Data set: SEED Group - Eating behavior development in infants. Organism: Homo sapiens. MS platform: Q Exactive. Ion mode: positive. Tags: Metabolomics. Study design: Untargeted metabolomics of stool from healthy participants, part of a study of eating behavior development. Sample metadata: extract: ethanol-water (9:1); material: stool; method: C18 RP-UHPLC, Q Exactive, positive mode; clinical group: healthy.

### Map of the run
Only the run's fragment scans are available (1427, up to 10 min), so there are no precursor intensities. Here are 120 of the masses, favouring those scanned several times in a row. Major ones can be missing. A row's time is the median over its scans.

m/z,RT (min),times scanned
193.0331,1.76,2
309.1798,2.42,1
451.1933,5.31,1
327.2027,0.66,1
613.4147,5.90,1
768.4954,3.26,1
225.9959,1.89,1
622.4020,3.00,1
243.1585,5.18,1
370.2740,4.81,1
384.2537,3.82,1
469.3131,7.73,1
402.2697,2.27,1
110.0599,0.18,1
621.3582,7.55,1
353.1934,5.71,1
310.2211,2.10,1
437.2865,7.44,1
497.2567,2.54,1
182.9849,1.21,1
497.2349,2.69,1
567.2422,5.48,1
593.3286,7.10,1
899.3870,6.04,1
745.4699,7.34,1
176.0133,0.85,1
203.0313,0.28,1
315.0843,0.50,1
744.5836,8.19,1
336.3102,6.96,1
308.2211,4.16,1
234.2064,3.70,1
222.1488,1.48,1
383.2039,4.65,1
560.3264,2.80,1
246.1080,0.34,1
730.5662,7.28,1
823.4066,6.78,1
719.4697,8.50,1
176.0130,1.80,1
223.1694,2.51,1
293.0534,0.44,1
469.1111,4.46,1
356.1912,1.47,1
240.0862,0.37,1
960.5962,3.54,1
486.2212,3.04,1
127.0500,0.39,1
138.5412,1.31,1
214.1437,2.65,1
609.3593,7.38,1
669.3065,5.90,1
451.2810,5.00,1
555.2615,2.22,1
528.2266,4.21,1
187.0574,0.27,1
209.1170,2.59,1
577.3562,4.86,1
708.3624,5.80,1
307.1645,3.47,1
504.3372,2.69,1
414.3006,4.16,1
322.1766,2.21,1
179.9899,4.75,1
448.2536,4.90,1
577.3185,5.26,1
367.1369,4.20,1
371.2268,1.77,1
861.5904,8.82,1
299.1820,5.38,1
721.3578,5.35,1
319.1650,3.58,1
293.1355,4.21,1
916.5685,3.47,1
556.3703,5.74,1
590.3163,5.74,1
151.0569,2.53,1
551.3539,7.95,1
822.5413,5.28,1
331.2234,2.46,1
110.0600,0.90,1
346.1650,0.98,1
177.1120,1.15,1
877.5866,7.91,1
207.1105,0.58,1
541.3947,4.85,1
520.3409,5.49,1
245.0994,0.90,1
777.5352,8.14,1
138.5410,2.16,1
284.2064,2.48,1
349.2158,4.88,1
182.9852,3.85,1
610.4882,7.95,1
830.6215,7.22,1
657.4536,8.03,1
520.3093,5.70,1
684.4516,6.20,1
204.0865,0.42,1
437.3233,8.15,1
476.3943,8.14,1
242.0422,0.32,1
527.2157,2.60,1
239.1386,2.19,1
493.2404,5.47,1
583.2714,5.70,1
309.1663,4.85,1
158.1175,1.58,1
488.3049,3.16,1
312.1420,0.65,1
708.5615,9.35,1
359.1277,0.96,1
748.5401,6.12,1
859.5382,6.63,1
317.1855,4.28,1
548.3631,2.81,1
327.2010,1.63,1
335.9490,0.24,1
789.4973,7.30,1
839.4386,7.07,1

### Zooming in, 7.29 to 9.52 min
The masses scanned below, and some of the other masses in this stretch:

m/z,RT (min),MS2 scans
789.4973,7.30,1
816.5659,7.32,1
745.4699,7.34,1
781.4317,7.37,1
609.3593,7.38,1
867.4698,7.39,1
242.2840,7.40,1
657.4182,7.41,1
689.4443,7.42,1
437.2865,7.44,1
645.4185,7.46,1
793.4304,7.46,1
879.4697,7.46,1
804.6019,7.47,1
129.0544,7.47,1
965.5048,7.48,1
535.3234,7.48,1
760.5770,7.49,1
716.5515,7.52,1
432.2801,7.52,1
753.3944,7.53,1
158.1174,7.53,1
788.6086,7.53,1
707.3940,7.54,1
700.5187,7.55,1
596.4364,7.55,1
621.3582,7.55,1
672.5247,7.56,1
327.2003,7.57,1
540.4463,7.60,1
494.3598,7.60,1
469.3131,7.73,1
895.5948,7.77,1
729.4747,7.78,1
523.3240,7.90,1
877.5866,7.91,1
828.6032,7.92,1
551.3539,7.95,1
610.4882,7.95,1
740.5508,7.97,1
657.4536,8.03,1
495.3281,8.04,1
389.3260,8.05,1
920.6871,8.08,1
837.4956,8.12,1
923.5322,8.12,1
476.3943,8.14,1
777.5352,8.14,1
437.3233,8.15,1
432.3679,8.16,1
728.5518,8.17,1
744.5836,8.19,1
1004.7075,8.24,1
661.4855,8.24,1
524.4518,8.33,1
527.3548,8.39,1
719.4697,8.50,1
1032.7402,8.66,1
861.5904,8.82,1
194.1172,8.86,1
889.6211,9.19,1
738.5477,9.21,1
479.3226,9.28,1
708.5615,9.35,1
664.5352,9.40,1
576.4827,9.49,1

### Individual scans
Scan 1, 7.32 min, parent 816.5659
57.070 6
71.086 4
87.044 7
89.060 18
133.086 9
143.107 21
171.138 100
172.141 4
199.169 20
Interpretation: Tentatively CCCCCCCC(=O)OCCOCCOCCOCCOCCOCCOCCOCCOCCOCCOCCOCCOC(=O)CCCCCCC or a related isomer (C40H78O15, [M+NH4]+).
Structure candidates for C40H78O15 [M+NH4]+, most likely first: CCCCCCCC(=O)OCCOCCOCCOCCOCCOCCOCCOCCOCCOCCOCCOCCOC(=O)CCCCCCC: 43%; CCCCCCCCCC(=O)OCCOCCOCCOCCOCCOCCOCCOCCOCCOCCOCCOCCOC(=O)CCCCC: 12%; CCCCC(CC)C(=O)OCCOCCOCCOCCOCCOCCOCCOCCOCCOCCOCCOCCOC(=O)C(CC)CCCC: 11%; CCCCCCCC(=O)OCCOCCOCCOCCOCCOCCOCCOCCOCCOCCOCCOCCOC(=O)C(CC)CCCC: 9%; other: 25%
Peak formulas, by exact mass: 57.070 C4H9+; 71.086 C5H11+; 87.044 C4H7O2+; 89.060 C4H9O2+; 143.107 C8H15O2+; 171.138 C10H19O2+; 199.169 C12H23O2+

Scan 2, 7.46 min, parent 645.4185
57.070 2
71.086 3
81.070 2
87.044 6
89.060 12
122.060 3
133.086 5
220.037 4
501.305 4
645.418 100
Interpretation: Best ion formula, uncertain: C32H62NaO11+. This ion alone may not settle the call.
Peak formulas, by exact mass: 57.070 C4H9+; 71.086 C5H11+; 81.070 C6H9+; 87.044 C4H7O2+; 89.060 C4H9O2+; 220.037 C11H8O5+•; 501.305 C24H46NaO9+ (C8H16O2 lost); 645.418 C32H62NaO11+ precursor

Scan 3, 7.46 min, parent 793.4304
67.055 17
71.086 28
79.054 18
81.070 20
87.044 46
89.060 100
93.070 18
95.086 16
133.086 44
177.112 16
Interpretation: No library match. No formula scored well. Fragments with one fitting formula: 95.086 C7H11+, 93.070 C7H9+, 89.060 C4H9O2+, 87.044 C4H7O2+, 81.070 C6H9+, 79.054 C6H7+, 71.086 C5H11+, 67.055 C5H7+. Often a marker: 89.060 (polyethylene glycol unit); isomers are possible.

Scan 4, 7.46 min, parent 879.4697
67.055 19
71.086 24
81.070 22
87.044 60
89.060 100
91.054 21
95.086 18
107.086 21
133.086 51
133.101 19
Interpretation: Best ion formula, uncertain: C44H72NaO16+. This ion alone may not settle the call.
Peak formulas, by exact mass: 67.055 C5H7+; 71.086 C5H11+; 81.070 C6H9+; 87.044 C4H7O2+; 89.060 C4H9O2+; 91.054 C7H7+; 95.086 C7H11+; 107.086 C8H11+

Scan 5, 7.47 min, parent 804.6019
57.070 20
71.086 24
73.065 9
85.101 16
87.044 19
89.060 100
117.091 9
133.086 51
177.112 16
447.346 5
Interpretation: Tentatively CCCCCCCCCCCCCCOCCOCCOCCOCCOCCOCCOCCOCCOCCOCCOCCOCCOCCO or a related isomer (C40H82O14, [M+NH4]+). Likely class: Organooxygen compounds.
Peak formulas, by exact mass: 57.070 C4H9+; 71.086 C5H11+; 73.065 C4H9O+; 85.101 C6H13+; 87.044 C4H7O2+; 89.060 C4H9O2+; 117.091 C6H13O2+; 177.112 C8H17O4+

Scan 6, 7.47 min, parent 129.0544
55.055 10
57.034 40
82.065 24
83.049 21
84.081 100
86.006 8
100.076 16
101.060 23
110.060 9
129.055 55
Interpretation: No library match. No formula scored well. Neutral losses: CO to 101.060, CH2O2 to 83.049. Fragments with one fitting formula: 101.060 C5H9O2+, 83.049 C5H7O+, 57.034 C3H5O+, 55.055 C4H7+.

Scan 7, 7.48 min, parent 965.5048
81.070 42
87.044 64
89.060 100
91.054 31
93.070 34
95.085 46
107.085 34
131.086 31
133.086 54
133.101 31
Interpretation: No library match. No formula scored well. Fragments with one fitting formula: 131.086 C10H11+, 107.085 C8H11+, 95.085 C7H11+, 93.070 C7H9+, 91.054 C7H7+, 89.060 C4H9O2+, 87.044 C4H7O2+, 81.070 C6H9+. Often a marker: 91.054 (benzyl or tropylium), 89.060 (polyethylene glycol unit); isomers are possible.

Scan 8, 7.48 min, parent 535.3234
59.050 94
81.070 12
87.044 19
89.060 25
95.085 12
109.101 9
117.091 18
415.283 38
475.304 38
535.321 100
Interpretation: Likely formula C28H48O8 ([M+Na]+, ion C28H48NaO8+).
Peak formulas, by exact mass: 59.050 C3H7O+; 81.070 C6H9+; 87.044 C4H7O2+; 95.085 C7H11+; 109.101 C8H13+; 117.091 C6H13O2+; 475.304 C26H44NaO6+ (C2H4O2 lost); 535.321 C28H48NaO8+ precursor

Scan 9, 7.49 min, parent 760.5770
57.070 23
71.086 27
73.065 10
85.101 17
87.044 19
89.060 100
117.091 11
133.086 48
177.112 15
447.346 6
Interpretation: Tentatively CCCCCCCCCCCCCCOCCOCCOCCOCCOCCOCCOCCOCCOCCOCCOCCOCCO or a related isomer (C38H78O13, [M+NH4]+). Likely class: Organooxygen compounds.
Peak formulas, by exact mass: 57.070 C4H9+; 71.086 C5H11+; 73.065 C4H9O+; 85.101 C6H13+; 87.044 C4H7O2+; 89.060 C4H9O2+; 117.091 C6H13O2+; 177.112 C8H17O4+

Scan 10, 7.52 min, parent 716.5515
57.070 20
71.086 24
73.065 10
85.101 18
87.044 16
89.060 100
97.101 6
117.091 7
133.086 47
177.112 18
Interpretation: Tentatively CCCCCCCCCCCCCCOCCOCCOCCOCCOCCOCCOCCOCCOCCOCCOCCO or a related isomer (C36H74O12, [M+NH4]+). Likely class: Organooxygen compounds.
Peak formulas, by exact mass: 57.070 C4H9+; 71.086 C5H11+; 73.065 C4H9O+; 85.101 C6H13+; 87.044 C4H7O2+; 89.060 C4H9O2+; 97.101 C7H13+; 117.091 C6H13O2+; 177.112 C8H17O4+

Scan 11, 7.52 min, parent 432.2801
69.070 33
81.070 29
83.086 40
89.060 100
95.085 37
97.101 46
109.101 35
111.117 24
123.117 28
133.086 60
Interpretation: [M+NH4]+ of C18H38O10, probably Nonaethylene glycol, OCCOCCOCCOCCOCCOCCOCCOCCOCCO. A better scan would help confirm this.
Structure candidates for C18H38O10 [M+NH4]+, most likely first: Nonaethylene glycol, OCCOCCOCCOCCOCCOCCOCCOCCOCCO: 70%; other: 30%
Peak formulas, by exact mass: 69.070 C5H9+; 81.070 C6H9+; 83.086 C6H11+; 89.060 C4H9O2+ from *CCOCCO; 95.085 C7H11+; 97.101 C7H13+; 109.101 C8H13+; 111.117 C8H15+; 123.117 C9H15+

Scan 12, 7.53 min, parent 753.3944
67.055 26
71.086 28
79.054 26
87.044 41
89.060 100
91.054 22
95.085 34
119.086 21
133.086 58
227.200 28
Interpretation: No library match. Candidate ion formulas, none certain: C41H57N2O11+ 0.19. Fragments with one fitting formula: 119.086 C9H11+, 95.085 C7H11+, 91.054 C7H7+, 89.060 C4H9O2+, 87.044 C4H7O2+, 79.054 C6H7+, 71.086 C5H11+, 67.055 C5H7+. Often a marker: 91.054 (benzyl or tropylium), 89.060 (polyethylene glycol unit); isomers are possible.

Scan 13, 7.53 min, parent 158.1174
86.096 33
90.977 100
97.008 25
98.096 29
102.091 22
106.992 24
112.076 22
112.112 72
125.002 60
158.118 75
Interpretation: Likely formula C8H15NO2 ([M+H]+, ion C8H16NO2+).
Peak formulas, by exact mass: 86.096 C5H12N+ (C3H4O2 lost); 98.096 C6H12N+ (C2H4O2 lost); 102.091 C5H12NO+ (C3H4O lost); 112.076 C6H10NO+ (C2H6O lost); 112.112 C7H14N+ (CH2O2 lost); 158.118 C8H16NO2+ precursor

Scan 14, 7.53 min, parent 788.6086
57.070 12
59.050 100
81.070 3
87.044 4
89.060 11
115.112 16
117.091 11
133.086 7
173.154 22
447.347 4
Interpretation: Likely formula C40H82O13 ([M+NH4]+, ion C40H86NO13+). Likely class: Organooxygen compounds.
Structure candidates for C40H82O13 [M+NH4]+, most likely first: CCCCOCC(C)OCC(C)OCC(C)OCC(C)OCC(C)OCC(C)OCC(C)OCC(C)OCC(C)OCC(C)OCC(C)OCC(C)O: 40%; CCCCOC(C)COC(C)COC(C)COC(C)COC(C)COC(C)COC(C)COC(C)COC(C)COC(C)COC(C)COC(C)CO: 26%; other: 34%
Peak formulas, by exact mass: 57.070 C4H9+; 59.050 C3H7O+; 87.044 C4H7O2+; 89.060 C4H9O2+; 115.112 C7H15O+; 117.091 C6H13O2+; 173.154 C10H21O2+

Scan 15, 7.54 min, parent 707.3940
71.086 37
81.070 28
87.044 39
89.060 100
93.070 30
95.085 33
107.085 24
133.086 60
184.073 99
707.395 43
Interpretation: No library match. No formula scored well. Fragments with one fitting formula: 107.085 C8H11+, 95.085 C7H11+, 93.070 C7H9+, 89.060 C4H9O2+, 87.044 C4H7O2+, 81.070 C6H9+, 71.086 C5H11+. Often a marker: 89.060 (polyethylene glycol unit); isomers are possible.

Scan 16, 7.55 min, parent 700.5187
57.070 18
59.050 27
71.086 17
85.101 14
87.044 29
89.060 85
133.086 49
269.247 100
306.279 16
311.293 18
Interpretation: Likely formula C35H70O12 ([M+NH4]+, ion C35H74NO12+).
Structure candidates for C35H70O12 [M+NH4]+, most likely first: CCCCCCCCCCCCCCC(=O)OCCOCCOCCOCCOCCOCCOCCOCCOCCOCCO (in silico): 16%; CC(C)CCCCCCCCCCCC(=O)OCCOCCOCCOCCOCCOCCOCCOCCOCCOCCO (in silico): 3%; other: 81%
Peak formulas, by exact mass: 57.070 C4H9+; 59.050 C3H7O+; 71.086 C5H11+; 85.101 C6H13+; 87.044 C4H7O2+; 89.060 C4H9O2+; 269.247 C17H33O2+; 306.279 C20H36NO+; 311.293 C20H39O2+

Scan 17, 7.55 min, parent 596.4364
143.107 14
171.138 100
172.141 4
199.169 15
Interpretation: Tentatively CCCCCCCC(=O)OCCOCCOCCOCCOCCOCCOCCOC(=O)CCCCCCC (C30H58O10, [M+NH4]+).
Structure candidates for C30H58O10 [M+NH4]+, most likely first: CCCCCCCC(=O)OCCOCCOCCOCCOCCOCCOCCOC(=O)CCCCCCC: 53%; CCCCCCCCCC(=O)OCCOCCOCCOCCOCCOCCOCCOC(=O)CCCCC: 22%; CCCCCCCC(=O)OCCOCCOCCOCCOCCOCCOCCOC(=O)C(CC)CCCC: 4%; other: 21%
Peak formulas, by exact mass: 143.107 C8H15O2+; 171.138 C10H19O2+; 199.169 C12H23O2+

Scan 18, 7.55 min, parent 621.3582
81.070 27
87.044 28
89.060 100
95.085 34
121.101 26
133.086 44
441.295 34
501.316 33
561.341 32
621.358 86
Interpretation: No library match. Candidate ion formulas, none certain: C29H53N2O12+ 0.29. Neutral losses: C6H12O6 to 441.295. Fragments with one fitting formula: 121.101 C9H13+, 95.085 C7H11+, 89.060 C4H9O2+, 87.044 C4H7O2+, 81.070 C6H9+. Often a marker: 89.060 (polyethylene glycol unit); isomers are possible.

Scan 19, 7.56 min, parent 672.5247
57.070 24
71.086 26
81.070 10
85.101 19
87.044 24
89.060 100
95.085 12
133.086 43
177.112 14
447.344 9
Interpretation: Tentatively CCCCCCCCCCCCCCOCCOCCOCCOCCOCCOCCOCCOCCOCCOCCO or a related isomer (C34H70O11, [M+NH4]+). Likely class: Organooxygen compounds.
Peak formulas, by exact mass: 57.070 C4H9+; 71.086 C5H11+; 81.070 C6H9+; 85.101 C6H13+; 87.044 C4H7O2+; 89.060 C4H9O2+; 95.085 C7H11+; 177.112 C8H17O4+

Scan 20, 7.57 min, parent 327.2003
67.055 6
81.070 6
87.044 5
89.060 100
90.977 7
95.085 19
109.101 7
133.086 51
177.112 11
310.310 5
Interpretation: Likely heptaethylene glycol, OCCOCCOCCOCCOCCOCCOCCO or a close isomer (C14H30O8, [M+H]+).
Structure candidates for C14H30O8 [M+H]+, most likely first: heptaethylene glycol, OCCOCCOCCOCCOCCOCCOCCO: 42%; other: 58%
Peak formulas, by exact mass: 67.055 C5H7+; 81.070 C6H9+; 87.044 C4H7O2+; 89.060 C4H9O2+; 95.085 C7H11+; 109.101 C8H13+; 177.112 C8H17O4+ (C6H14O4 lost)

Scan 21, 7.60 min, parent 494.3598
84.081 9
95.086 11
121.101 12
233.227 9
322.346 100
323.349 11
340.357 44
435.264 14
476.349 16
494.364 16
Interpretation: Tentatively CCCCCCCCC=CCCCCCCCCOCC(O)COP(=O)(O)OCCN(C)C or a related isomer (C25H52NO6P, [M+H]+). Likely class: Glycerophospholipids.
Peak formulas, by exact mass: 84.081 C5H10N+; 95.086 C7H11+; 121.101 C9H13+; 233.227 C17H29+; 322.346 C22H44N+ (C3H9O6P lost); 340.357 C22H46NO+ (C3H7O5P lost); 476.349 C25H51NO5P+ (H2O lost); 494.364 C25H53NO6P+ precursor

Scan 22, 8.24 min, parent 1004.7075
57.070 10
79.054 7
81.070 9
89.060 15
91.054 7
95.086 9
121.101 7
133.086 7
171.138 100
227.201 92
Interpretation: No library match. No formula scored well. Fragments with one fitting formula: 171.138 C10H19O2+, 121.101 C9H13+, 95.086 C7H11+, 91.054 C7H7+, 89.060 C4H9O2+, 81.070 C6H9+, 79.054 C6H7+, 57.070 C4H9+.

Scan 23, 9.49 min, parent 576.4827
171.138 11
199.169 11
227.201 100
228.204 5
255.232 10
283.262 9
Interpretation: Tentatively CCCCCCCCCCCC(=O)OCCOCCOCCOCCOC(=O)CCCCCCCCCCC or a related isomer (C32H62O7, [M+NH4]+). Likely class: Glycerolipids.
Peak formulas, by exact mass: 171.138 C10H19O2+; 199.169 C12H23O2+; 227.201 C14H27O2+; 255.232 C16H31O2+; 283.262 C18H35O2+

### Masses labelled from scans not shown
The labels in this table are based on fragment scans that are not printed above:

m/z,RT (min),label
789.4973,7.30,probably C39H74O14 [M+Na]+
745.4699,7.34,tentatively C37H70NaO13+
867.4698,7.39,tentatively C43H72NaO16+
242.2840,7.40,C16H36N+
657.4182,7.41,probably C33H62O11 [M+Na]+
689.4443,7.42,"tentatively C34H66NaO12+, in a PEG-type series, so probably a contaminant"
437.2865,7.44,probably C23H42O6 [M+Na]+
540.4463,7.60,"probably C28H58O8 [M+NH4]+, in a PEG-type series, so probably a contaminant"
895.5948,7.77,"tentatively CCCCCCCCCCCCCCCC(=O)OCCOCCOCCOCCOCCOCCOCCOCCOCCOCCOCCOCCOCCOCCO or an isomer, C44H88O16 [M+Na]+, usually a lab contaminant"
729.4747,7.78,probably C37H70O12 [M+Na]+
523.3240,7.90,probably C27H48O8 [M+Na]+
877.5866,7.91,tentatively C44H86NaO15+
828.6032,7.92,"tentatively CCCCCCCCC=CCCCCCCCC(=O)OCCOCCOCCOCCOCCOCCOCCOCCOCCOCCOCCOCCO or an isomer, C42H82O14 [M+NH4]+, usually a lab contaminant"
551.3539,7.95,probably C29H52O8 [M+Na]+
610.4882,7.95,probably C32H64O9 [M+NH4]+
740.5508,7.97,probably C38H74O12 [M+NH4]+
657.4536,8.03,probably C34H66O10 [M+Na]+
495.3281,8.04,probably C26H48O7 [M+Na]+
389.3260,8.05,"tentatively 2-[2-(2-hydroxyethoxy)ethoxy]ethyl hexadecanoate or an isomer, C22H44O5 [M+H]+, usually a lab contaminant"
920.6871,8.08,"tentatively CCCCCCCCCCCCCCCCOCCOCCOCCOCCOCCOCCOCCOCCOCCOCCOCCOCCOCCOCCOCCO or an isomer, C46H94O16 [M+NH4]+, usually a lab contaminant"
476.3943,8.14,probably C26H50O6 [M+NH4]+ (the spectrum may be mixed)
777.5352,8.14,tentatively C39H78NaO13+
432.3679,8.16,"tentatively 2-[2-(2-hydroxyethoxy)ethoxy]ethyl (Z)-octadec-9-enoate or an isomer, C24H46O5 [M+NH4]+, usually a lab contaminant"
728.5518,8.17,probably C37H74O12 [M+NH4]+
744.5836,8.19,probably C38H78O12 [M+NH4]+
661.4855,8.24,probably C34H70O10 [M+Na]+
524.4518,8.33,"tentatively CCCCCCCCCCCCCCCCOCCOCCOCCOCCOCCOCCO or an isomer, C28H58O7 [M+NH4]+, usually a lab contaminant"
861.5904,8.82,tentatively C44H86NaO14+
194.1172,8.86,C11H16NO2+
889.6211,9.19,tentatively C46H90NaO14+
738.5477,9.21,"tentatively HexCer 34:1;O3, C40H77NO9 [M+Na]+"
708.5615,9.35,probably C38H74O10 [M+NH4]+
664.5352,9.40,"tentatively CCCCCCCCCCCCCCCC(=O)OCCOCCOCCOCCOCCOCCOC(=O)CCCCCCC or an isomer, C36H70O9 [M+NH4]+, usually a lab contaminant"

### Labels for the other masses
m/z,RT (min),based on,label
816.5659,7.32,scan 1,"tentatively CCCCCCCC(=O)OCCOCCOCCOCCOCCOCCOCCOCCOCCOCCOCCOCCOC(=O)CCCCCCC or an isomer, C40H78O15 [M+NH4]+, usually a lab contaminant"
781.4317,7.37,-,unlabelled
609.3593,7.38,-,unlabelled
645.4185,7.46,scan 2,"tentatively C32H62NaO11+, in a PEG-type series, so probably a contaminant"
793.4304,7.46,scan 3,unlabelled
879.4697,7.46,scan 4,tentatively C44H72NaO16+
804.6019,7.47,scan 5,"tentatively CCCCCCCCCCCCCCOCCOCCOCCOCCOCCOCCOCCOCCOCCOCCOCCOCCOCCO or an isomer, C40H82O14 [M+NH4]+, usually a lab contaminant"
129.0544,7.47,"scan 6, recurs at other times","unlabelled (perhaps background, or a peak's tail)"
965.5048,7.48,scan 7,unlabelled
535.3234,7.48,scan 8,probably C28H48O8 [M+Na]+
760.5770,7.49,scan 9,"tentatively CCCCCCCCCCCCCCOCCOCCOCCOCCOCCOCCOCCOCCOCCOCCOCCOCCO or an isomer, C38H78O13 [M+NH4]+, usually a lab contaminant"
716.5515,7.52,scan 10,"tentatively CCCCCCCCCCCCCCOCCOCCOCCOCCOCCOCCOCCOCCOCCOCCOCCO or an isomer, C36H74O12 [M+NH4]+, usually a lab contaminant"
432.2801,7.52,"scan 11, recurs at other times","likely Nonaethylene glycol, C18H38O10 [M+NH4]+, usually a lab contaminant (perhaps background, or a peak's tail)"
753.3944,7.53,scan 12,unlabelled
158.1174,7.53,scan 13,probably C8H15NO2 [M+H]+
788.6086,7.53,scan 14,probably C40H82O13 [M+NH4]+
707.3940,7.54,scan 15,unlabelled
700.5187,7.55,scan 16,probably C35H70O12 [M+NH4]+
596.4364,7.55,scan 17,"tentatively CCCCCCCC(=O)OCCOCCOCCOCCOCCOCCOCCOC(=O)CCCCCCC, C30H58O10 [M+NH4]+, usually a lab contaminant"
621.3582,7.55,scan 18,unlabelled
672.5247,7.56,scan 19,"tentatively CCCCCCCCCCCCCCOCCOCCOCCOCCOCCOCCOCCOCCOCCOCCO or an isomer, C34H70O11 [M+NH4]+, usually a lab contaminant"
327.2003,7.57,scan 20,"likely heptaethylene glycol or an isomer, C14H30O8 [M+H]+, usually a lab contaminant"
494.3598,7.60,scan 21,"tentatively CCCCCCCCC=CCCCCCCCCOCC(O)COP(=O)(O)OCCN(C)C or an isomer, C25H52NO6P [M+H]+"
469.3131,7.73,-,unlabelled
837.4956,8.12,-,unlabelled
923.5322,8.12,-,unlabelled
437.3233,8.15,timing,"probably [M+Na]+ of the molecule that gives 432.3679 (C24H46O5), usually a lab contaminant"
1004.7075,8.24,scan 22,unlabelled
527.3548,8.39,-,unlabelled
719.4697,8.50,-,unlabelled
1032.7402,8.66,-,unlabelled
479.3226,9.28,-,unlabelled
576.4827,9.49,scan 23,"tentatively CCCCCCCCCCCC(=O)OCCOCCOCCOCCOC(=O)CCCCCCCCCCC or an isomer, C32H62O7 [M+NH4]+, usually a lab contaminant"

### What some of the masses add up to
- At 8.16 min, 2 masses probably come from one molecule, tentatively 2-[2-(2-hydroxyethoxy)ethoxy]ethyl (Z)-octadec-9-enoate or an isomer (C24H46O5), usually a lab contaminant: 432.3679 [M+NH4]+ and 437.3233 [M+Na]+.